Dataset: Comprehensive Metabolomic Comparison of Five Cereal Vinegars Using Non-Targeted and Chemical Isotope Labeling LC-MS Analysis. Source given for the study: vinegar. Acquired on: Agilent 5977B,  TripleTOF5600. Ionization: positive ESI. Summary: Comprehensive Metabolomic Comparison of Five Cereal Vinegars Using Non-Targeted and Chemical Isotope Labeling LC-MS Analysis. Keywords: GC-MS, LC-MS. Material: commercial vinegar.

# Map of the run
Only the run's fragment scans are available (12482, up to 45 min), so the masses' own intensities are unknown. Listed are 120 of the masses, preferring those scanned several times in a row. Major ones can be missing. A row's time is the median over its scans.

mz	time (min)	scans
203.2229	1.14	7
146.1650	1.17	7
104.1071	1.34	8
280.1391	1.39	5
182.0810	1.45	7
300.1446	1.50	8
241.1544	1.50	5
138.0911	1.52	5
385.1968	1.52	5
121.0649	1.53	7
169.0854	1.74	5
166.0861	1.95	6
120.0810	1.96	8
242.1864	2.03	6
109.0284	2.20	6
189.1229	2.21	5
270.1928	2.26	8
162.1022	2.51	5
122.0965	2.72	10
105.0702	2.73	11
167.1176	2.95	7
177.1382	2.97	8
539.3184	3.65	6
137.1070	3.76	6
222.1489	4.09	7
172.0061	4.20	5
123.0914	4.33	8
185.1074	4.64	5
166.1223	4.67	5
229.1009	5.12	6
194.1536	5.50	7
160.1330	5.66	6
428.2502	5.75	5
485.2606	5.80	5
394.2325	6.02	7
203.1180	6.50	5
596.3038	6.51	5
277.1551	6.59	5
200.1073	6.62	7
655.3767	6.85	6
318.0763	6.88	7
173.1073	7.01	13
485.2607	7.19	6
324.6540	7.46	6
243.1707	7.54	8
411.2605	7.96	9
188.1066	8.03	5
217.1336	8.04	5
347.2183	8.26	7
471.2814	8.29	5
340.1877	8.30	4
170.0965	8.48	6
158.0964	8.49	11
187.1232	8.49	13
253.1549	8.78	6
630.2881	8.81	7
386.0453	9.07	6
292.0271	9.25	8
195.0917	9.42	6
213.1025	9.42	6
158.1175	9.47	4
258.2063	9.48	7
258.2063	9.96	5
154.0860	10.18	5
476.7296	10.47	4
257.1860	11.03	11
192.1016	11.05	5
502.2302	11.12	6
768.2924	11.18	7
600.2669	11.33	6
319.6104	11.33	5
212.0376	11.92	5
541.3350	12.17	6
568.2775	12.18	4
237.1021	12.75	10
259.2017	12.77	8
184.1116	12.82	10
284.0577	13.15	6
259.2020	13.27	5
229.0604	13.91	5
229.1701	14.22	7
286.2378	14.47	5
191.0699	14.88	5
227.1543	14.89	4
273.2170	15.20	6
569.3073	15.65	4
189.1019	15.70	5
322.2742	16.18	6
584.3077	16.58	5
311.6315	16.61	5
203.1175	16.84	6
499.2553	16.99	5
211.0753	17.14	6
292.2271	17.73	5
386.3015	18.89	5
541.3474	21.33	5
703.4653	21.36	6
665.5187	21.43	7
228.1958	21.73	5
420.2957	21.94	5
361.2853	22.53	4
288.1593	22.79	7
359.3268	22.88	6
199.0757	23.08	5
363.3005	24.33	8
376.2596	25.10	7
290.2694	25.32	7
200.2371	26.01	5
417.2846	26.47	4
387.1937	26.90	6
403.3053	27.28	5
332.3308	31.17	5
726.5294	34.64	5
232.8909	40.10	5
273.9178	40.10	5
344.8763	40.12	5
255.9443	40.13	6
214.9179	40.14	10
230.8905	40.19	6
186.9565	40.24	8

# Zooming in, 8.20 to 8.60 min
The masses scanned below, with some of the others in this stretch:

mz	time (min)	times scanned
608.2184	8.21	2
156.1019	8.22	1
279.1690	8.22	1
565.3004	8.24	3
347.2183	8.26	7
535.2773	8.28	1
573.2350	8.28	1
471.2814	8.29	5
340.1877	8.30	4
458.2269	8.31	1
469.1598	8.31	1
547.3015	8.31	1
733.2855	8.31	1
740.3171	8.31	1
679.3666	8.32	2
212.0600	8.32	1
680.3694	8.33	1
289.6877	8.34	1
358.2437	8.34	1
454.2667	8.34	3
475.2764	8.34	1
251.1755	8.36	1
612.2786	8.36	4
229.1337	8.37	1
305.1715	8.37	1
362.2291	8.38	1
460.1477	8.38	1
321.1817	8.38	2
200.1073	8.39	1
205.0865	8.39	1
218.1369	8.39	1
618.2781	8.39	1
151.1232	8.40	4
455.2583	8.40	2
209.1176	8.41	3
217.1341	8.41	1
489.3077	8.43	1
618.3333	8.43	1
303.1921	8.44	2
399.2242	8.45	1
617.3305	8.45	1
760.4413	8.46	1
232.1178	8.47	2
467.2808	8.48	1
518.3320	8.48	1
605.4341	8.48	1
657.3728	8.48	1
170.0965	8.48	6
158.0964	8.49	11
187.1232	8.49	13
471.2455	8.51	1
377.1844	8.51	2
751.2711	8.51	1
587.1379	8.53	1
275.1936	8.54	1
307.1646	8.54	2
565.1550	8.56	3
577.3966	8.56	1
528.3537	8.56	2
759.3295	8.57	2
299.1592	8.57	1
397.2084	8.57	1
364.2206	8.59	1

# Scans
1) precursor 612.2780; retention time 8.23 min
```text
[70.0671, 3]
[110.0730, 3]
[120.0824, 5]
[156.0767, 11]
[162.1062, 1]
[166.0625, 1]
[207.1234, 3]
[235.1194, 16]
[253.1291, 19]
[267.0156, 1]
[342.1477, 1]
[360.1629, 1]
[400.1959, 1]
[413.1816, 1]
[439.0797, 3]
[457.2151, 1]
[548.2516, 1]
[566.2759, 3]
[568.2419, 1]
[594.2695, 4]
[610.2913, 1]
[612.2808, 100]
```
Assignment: Likely formula C29H37N7O8 ([M+H]+, ion C29H38N7O8+).
Assigned peaks: 612.2808 precursor | 594.2695 C29H36N7O7+ (H2O lost) | 568.2419 C28H34N5O8+ (CH4N2 lost) | 566.2759 C28H36N7O6+ (CH2O2 lost) | 439.0797 C19H13N5O8+• | 166.0625 C7H8N3O2+ | 156.0767 C6H10N3O2+

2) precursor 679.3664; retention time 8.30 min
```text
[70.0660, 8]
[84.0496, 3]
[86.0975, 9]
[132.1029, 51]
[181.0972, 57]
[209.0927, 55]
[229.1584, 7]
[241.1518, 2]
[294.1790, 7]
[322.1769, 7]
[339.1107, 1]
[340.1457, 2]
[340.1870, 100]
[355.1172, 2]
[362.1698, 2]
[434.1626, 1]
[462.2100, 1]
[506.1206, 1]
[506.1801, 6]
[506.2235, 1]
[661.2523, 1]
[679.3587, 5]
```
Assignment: The ion is C32H51N6O10+. Likely class: Polypeptides.
Assigned peaks: 506.1801 C23H28N3O10+ | 340.1870 C16H26N3O5+ | 322.1769 C16H24N3O4+ | 294.1790 C10H24N5O5+ | 229.1584 C16H21O+ | 209.0927 C10H13N2O3+ | 181.0972 C9H13N2O2+ | 132.1029 C6H14NO2+ | 86.0975 C5H12N+ | 70.0660 C4H8N+

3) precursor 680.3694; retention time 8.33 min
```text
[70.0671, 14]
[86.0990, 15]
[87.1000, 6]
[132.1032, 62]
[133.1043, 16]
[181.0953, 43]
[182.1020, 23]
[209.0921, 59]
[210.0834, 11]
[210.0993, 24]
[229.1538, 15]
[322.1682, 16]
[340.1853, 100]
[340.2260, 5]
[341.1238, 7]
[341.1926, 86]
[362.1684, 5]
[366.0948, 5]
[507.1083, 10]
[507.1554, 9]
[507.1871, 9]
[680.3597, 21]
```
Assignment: The ion is C32H51N6O10+. What was isolated is the M+1 isotope of that ion.

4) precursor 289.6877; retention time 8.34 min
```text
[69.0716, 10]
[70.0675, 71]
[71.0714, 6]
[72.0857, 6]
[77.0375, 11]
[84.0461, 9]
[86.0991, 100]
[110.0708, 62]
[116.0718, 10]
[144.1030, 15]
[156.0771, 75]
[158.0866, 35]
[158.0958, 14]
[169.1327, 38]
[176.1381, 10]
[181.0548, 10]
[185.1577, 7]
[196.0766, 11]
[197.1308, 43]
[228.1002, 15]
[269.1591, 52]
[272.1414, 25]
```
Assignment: No formula scored well. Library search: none.

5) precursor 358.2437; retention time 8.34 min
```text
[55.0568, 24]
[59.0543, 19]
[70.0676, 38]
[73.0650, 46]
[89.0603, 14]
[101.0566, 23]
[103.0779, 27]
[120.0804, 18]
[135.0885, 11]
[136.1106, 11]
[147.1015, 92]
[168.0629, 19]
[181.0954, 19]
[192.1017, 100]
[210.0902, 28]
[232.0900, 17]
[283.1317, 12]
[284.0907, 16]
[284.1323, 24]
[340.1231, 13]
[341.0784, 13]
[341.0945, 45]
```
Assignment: Ion formula probably C15H36NO8+. The call may need more than this one scan.

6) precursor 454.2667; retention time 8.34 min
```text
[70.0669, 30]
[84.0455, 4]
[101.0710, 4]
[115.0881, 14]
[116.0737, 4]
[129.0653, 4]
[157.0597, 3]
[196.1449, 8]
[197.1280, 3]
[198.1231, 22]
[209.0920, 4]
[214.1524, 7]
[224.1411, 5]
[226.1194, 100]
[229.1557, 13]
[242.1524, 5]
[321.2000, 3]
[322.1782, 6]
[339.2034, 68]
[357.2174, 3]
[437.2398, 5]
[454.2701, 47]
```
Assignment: Likely formula C21H35N5O6 ([M+H]+, ion C21H36N5O6+). Likely class: Polypeptides.
Chance of each structure for C21H35N5O6 [M+H]+: CCC(C)C(NC(=O)C(CCC(N)=O)NC(=O)C1CCCN1)C(=O)N1CCCC1C(=O)O (in silico) (0.06) | CC(C)CC(NC(=O)C(CCC(N)=O)NC(=O)C1CCCN1)C(=O)N1CCCC1C(=O)O (in silico) (0.06) | none of these (0.88)
Assigned peaks: 454.2701 precursor | 437.2398 C21H33N4O6+ (NH3 lost) | 339.2034 C16H27N4O4+ | 322.1782 C16H24N3O4+ | 229.1557 C11H21N2O3+ | 226.1194 C10H16N3O3+ | 209.0920 C10H13N2O3+ | 198.1231 C9H16N3O2+ | 196.1449 C10H18N3O+ | 115.0881 C5H11N2O+ | 84.0455 C4H6NO+

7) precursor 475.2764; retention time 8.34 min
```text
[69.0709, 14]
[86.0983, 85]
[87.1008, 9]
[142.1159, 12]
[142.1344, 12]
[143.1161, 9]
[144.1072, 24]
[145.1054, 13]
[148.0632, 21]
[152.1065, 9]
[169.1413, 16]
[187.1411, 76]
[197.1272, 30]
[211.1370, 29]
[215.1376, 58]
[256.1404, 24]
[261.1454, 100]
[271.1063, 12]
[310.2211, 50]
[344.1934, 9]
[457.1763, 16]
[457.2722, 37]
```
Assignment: Ion formula probably C21H39N4O8+.

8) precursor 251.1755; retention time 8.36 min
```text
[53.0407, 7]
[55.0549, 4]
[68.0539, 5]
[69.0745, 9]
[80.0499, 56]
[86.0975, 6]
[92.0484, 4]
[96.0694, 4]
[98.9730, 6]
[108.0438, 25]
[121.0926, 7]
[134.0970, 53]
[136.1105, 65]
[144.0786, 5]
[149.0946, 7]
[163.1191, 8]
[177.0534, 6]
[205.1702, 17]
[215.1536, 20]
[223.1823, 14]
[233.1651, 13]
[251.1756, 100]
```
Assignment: Likely formula C14H22N2O2 ([M+H]+, ion C14H23N2O2+).
Assigned peaks: 251.1756 precursor | 233.1651 C14H21N2O+ (H2O lost) | 223.1823 C13H23N2O+ (CO lost) | 215.1536 C14H19N2+ (2 H2O lost) | 205.1702 C13H21N2+ (CH2O2 lost) | 134.0970 C9H12N+ | 108.0438 C6H6NO+ | 86.0975 C5H12N+ | 80.0499 C5H6N+ | 55.0549 C4H7+

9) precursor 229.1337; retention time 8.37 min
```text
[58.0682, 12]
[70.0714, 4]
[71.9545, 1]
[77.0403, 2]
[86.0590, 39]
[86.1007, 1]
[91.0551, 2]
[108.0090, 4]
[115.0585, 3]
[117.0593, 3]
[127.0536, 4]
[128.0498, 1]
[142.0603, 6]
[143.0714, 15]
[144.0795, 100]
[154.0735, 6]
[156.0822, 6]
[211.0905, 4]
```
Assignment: Low-mass fragments fit 156.0822 C11H10N+. No formula scored well. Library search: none.

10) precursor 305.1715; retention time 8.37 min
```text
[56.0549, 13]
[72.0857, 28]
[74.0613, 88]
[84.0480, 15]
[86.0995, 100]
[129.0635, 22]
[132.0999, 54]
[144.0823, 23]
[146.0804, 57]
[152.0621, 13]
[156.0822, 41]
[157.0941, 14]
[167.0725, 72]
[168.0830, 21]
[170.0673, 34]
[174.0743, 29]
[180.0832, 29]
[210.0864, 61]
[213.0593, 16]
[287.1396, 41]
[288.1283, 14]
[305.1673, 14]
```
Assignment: Low-mass fragments fit 156.0822 C11H10N+, 144.0823 C10H10N+, 74.0613 C3H8NO+. No formula scored well. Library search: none.

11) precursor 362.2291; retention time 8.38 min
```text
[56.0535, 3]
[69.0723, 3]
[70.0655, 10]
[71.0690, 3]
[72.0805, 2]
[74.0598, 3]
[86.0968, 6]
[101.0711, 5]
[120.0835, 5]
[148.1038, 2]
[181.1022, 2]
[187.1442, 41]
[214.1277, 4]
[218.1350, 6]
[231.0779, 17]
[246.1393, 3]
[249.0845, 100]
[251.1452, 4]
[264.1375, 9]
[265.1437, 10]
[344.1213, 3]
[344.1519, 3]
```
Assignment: Low-mass fragments fit 86.0968 C5H12N+, 70.0655 C4H8N+. No formula scored well. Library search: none.

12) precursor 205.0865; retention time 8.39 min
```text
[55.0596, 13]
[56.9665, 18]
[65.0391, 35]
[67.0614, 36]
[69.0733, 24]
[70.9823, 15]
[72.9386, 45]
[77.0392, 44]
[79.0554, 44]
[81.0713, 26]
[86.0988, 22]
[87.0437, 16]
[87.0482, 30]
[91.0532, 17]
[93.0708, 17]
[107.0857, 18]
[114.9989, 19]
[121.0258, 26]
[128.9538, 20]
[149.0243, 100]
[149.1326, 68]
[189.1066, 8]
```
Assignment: Ion formula probably C12H13O3+.

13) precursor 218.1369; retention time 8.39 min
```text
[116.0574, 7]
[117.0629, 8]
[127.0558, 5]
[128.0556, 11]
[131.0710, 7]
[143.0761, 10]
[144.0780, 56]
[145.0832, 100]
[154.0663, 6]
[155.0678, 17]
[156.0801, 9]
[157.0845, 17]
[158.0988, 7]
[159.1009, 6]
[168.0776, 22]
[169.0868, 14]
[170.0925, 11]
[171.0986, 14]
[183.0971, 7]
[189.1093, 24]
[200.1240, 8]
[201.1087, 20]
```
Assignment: The ion is C13H17N2O+. What was isolated is the M+1 isotope of that ion.

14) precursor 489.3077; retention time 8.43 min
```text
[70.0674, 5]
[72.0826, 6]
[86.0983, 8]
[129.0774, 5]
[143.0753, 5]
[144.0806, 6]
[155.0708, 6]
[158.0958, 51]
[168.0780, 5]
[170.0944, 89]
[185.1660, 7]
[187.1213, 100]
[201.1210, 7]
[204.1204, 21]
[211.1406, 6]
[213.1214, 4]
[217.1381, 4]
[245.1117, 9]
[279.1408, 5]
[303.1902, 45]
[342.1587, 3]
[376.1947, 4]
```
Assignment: Ion formula probably C26H41N4O5+.
Assigned peaks: 303.1902 C14H27N2O5+ | 213.1214 C5H17N4O5+ | 211.1406 C6H19N4O4+ | 185.1660 C10H21N2O+ | 168.0780 C7H10N3O2+ | 158.0958 C11H12N+ | 155.0708 C8H11O3+ | 144.0806 C10H10N+ | 129.0774 C4H9N4O+

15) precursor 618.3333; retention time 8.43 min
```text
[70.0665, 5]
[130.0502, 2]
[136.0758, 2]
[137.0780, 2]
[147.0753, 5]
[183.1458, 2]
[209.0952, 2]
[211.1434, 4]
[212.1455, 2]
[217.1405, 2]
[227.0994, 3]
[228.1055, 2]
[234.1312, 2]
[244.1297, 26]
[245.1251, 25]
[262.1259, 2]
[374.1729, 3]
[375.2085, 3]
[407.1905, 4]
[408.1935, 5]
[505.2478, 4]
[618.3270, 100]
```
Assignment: Likely formula C30H44N6O8 ([M+H]+, ion C30H45N6O8+). What was isolated is the M+1 isotope of that ion.

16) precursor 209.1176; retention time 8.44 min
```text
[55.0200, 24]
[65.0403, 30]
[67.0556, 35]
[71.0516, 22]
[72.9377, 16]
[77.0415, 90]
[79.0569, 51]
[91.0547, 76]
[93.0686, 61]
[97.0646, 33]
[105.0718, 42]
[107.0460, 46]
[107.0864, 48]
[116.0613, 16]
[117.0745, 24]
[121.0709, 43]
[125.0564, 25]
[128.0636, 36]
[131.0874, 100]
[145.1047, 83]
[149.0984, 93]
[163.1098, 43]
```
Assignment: The ion is C12H17O3+. A better scan would help confirm this. Some main peaks are unassigned, so the spectrum may be mixed.

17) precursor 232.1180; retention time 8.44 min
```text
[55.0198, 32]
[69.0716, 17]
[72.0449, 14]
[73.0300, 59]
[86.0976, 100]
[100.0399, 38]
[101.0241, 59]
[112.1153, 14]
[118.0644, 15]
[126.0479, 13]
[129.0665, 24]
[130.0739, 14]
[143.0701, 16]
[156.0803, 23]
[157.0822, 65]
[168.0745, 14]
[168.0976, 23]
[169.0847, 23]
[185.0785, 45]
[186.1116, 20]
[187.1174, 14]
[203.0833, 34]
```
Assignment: Tentatively 2-(3-carboxypropanoylamino)-3-methylpentanoic acid, CCC(C)C(NC(=O)CCC(=O)O)C(=O)O or a related isomer (C10H17NO5, [M+H]+). Some main peaks are unassigned, so the spectrum may be mixed.

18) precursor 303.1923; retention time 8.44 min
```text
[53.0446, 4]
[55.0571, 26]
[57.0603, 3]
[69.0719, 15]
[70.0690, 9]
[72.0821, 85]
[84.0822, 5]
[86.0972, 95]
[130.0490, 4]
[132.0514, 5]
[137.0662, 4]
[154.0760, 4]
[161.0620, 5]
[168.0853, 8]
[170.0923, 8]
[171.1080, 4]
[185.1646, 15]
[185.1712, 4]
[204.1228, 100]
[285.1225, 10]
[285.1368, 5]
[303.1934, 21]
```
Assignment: Low-mass fragments fit 86.0972 C5H12N+, 72.0821 C4H10N+. Often a marker: 86.0972 (leucine or isoleucine immonium); isomers are possible. Candidate ion formulas, none certain: C14H27N2O5+ 0.12. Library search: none.

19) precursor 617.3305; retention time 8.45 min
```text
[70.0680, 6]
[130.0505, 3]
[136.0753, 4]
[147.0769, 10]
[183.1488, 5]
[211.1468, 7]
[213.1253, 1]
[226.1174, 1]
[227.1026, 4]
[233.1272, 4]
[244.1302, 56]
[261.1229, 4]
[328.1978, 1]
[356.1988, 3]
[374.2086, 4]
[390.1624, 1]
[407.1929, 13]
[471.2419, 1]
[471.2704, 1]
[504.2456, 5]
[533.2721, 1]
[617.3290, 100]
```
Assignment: Likely formula C30H44N6O8 ([M+H]+, ion C30H45N6O8+). Likely class: Polypeptides.
Assigned peaks: 617.3290 precursor | 504.2456 C24H34N5O7+ | 407.1929 C19H27N4O6+ | 374.2086 C20H28N3O4+ | 356.1988 C20H26N3O3+ | 244.1302 C10H18N3O4+ | 227.1026 C10H15N2O4+ | 183.1488 C10H19N2O+ | 147.0769 C5H11N2O3+ | 136.0753 C8H10NO+ | 130.0505 C5H8NO3+

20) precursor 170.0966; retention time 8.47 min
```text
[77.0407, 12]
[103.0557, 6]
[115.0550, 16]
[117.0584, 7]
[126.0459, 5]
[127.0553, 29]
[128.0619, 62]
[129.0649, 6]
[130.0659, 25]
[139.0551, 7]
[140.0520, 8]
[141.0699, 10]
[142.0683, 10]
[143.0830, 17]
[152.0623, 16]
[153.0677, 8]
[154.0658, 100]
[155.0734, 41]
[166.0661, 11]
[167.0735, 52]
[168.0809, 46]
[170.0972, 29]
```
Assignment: The ion is C12H12N+.
Assigned peaks: 170.0972 precursor | 155.0734 C11H9N+• | 154.0658 C11H8N+ (CH4 lost) | 152.0623 C12H8+• | 141.0699 C11H9+ (CH3N lost) | 139.0551 C11H7+ (CH5N lost) | 130.0659 C9H8N+ (C3H4 lost) | 128.0619 C10H8+• | 127.0553 C10H7+ (C2H5N lost) | 115.0550 C9H7+ (C3H5N lost)

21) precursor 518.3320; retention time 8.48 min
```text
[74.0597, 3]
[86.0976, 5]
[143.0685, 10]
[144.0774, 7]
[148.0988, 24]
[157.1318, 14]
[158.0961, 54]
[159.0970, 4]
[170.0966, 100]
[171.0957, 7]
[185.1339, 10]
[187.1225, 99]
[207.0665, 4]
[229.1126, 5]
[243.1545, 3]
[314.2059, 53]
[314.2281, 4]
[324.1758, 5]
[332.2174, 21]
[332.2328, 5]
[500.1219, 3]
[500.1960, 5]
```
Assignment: Low-mass fragments fit 170.0966 C12H12N+, 86.0976 C5H12N+. No formula scored well. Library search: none.

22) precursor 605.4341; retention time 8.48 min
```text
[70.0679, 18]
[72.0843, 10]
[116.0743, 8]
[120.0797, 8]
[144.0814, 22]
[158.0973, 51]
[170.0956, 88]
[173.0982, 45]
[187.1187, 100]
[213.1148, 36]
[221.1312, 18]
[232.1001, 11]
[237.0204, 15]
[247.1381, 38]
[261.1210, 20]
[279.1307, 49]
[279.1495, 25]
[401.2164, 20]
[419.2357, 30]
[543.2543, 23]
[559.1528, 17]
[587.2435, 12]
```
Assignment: Low-mass fragments fit 158.0973 C11H12N+, 144.0814 C10H10N+. No formula scored well. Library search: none.

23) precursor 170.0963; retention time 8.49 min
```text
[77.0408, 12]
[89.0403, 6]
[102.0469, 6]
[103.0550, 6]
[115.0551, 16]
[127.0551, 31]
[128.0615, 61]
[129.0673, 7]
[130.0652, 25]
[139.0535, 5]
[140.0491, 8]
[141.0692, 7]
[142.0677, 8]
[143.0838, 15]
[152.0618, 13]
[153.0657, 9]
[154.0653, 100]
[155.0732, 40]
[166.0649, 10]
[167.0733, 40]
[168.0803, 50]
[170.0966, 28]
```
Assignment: The ion is C12H12N+.
Assigned peaks: 170.0966 precursor | 155.0732 C11H9N+• | 154.0653 C11H8N+ (CH4 lost) | 152.0618 C12H8+• | 141.0692 C11H9+ (CH3N lost) | 140.0491 C10H6N+ (C2H6 lost) | 139.0535 C11H7+ (CH5N lost) | 130.0652 C9H8N+ (C3H4 lost) | 128.0615 C10H8+• | 127.0551 C10H7+ (C2H5N lost) | 115.0551 C9H7+ (C3H5N lost) | 103.0550 C8H7+ (C4H5N lost)

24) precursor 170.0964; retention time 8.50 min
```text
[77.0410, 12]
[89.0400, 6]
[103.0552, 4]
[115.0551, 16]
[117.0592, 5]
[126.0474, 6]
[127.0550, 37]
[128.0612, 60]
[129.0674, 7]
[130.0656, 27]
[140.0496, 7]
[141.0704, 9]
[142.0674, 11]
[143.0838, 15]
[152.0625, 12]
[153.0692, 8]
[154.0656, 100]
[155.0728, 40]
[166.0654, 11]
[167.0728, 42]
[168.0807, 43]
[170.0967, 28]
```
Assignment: The ion is C12H12N+. A better scan would help confirm this.
Assigned peaks: 170.0967 precursor | 155.0728 C11H9N+• | 154.0656 C11H8N+ (CH4 lost) | 153.0692 C12H9+ (NH3 lost) | 152.0625 C12H8+• | 141.0704 C11H9+ (CH3N lost) | 140.0496 C10H6N+ (C2H6 lost) | 130.0656 C9H8N+ (C3H4 lost) | 127.0550 C10H7+ (C2H5N lost) | 115.0551 C9H7+ (C3H5N lost) | 103.0552 C8H7+ (C4H5N lost) | 89.0400 C7H5+ (C5H7N lost)

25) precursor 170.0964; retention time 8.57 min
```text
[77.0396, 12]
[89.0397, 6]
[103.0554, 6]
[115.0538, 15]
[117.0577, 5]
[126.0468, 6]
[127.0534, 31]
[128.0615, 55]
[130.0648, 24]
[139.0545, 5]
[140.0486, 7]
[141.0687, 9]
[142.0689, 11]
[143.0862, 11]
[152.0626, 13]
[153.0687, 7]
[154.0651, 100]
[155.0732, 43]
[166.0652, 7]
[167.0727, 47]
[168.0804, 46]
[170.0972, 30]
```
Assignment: The ion is C12H12N+.
Assigned peaks: 170.0972 precursor | 155.0732 C11H9N+• | 154.0651 C11H8N+ (CH4 lost) | 152.0626 C12H8+• | 143.0862 C11H11+ (HCN lost) | 139.0545 C11H7+ (CH5N lost) | 130.0648 C9H8N+ (C3H4 lost) | 128.0615 C10H8+• | 115.0538 C9H7+ (C3H5N lost) | 103.0554 C8H7+ (C4H5N lost) | 89.0397 C7H5+ (C5H7N lost) | 77.0396 C6H5+ (C6H7N lost)

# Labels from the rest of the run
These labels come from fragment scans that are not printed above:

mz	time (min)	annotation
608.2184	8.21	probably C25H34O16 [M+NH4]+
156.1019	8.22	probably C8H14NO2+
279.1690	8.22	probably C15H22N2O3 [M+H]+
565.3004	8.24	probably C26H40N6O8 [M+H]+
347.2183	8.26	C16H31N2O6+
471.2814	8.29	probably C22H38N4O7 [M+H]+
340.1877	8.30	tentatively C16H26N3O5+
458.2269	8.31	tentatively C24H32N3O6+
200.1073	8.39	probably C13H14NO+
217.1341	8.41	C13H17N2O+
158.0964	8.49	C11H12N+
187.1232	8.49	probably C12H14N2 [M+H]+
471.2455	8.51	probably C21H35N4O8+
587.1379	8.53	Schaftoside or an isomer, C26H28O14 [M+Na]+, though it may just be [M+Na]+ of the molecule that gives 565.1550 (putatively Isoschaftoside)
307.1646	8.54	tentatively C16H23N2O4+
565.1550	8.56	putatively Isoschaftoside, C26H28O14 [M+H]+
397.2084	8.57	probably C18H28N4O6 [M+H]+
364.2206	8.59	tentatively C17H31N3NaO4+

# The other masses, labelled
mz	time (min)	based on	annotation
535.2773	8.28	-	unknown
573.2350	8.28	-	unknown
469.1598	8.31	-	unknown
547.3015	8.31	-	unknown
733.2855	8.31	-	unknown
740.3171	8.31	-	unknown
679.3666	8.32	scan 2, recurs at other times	C32H51N6O10+ (perhaps background, or a peak's tail)
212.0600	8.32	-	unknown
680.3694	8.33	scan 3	perhaps an isotope peak of C32H51N6O10+
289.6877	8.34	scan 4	unknown
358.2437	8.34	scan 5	tentatively C15H36NO8+
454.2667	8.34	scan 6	probably C21H35N5O6 [M+H]+
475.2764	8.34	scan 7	tentatively C21H39N4O8+
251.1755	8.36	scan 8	probably C14H22N2O2 [M+H]+
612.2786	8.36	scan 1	probably C29H37N7O8 [M+H]+
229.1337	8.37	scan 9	unknown
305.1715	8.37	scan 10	unknown
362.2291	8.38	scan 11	unknown
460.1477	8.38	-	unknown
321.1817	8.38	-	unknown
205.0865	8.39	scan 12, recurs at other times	tentatively C12H13O3+ (perhaps background, or a peak's tail)
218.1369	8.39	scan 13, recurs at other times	perhaps an isotope peak of C13H17N2O+ (perhaps background, or a peak's tail)
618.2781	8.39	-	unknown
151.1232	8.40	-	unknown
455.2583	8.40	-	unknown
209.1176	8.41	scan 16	probably C12H17O3+ (the spectrum may be mixed)
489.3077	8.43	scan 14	tentatively C26H41N4O5+
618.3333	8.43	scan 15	perhaps an isotope peak of C30H45N6O8+
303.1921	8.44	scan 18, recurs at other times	unknown (perhaps background, or a peak's tail)
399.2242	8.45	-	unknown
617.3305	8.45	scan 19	probably C30H44N6O8 [M+H]+
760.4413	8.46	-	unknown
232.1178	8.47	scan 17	tentatively 2-(3-carboxypropanoylamino)-3-methylpentanoic acid or an isomer, C10H17NO5 [M+H]+ (the spectrum may be mixed)
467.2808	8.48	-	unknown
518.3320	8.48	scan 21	unknown
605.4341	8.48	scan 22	unknown
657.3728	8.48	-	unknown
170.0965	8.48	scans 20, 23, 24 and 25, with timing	probably [M+H-NH3]+ of the molecule that gives 187.1232 (C12H14N2)
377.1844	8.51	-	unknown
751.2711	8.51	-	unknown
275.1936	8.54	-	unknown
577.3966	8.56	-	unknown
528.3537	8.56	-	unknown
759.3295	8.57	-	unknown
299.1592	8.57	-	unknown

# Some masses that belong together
- At 8.49 min, 2 masses probably come from one molecule, C12H14N2: 187.1232 [M+H]+ and 170.0965 [M+H-NH3]+.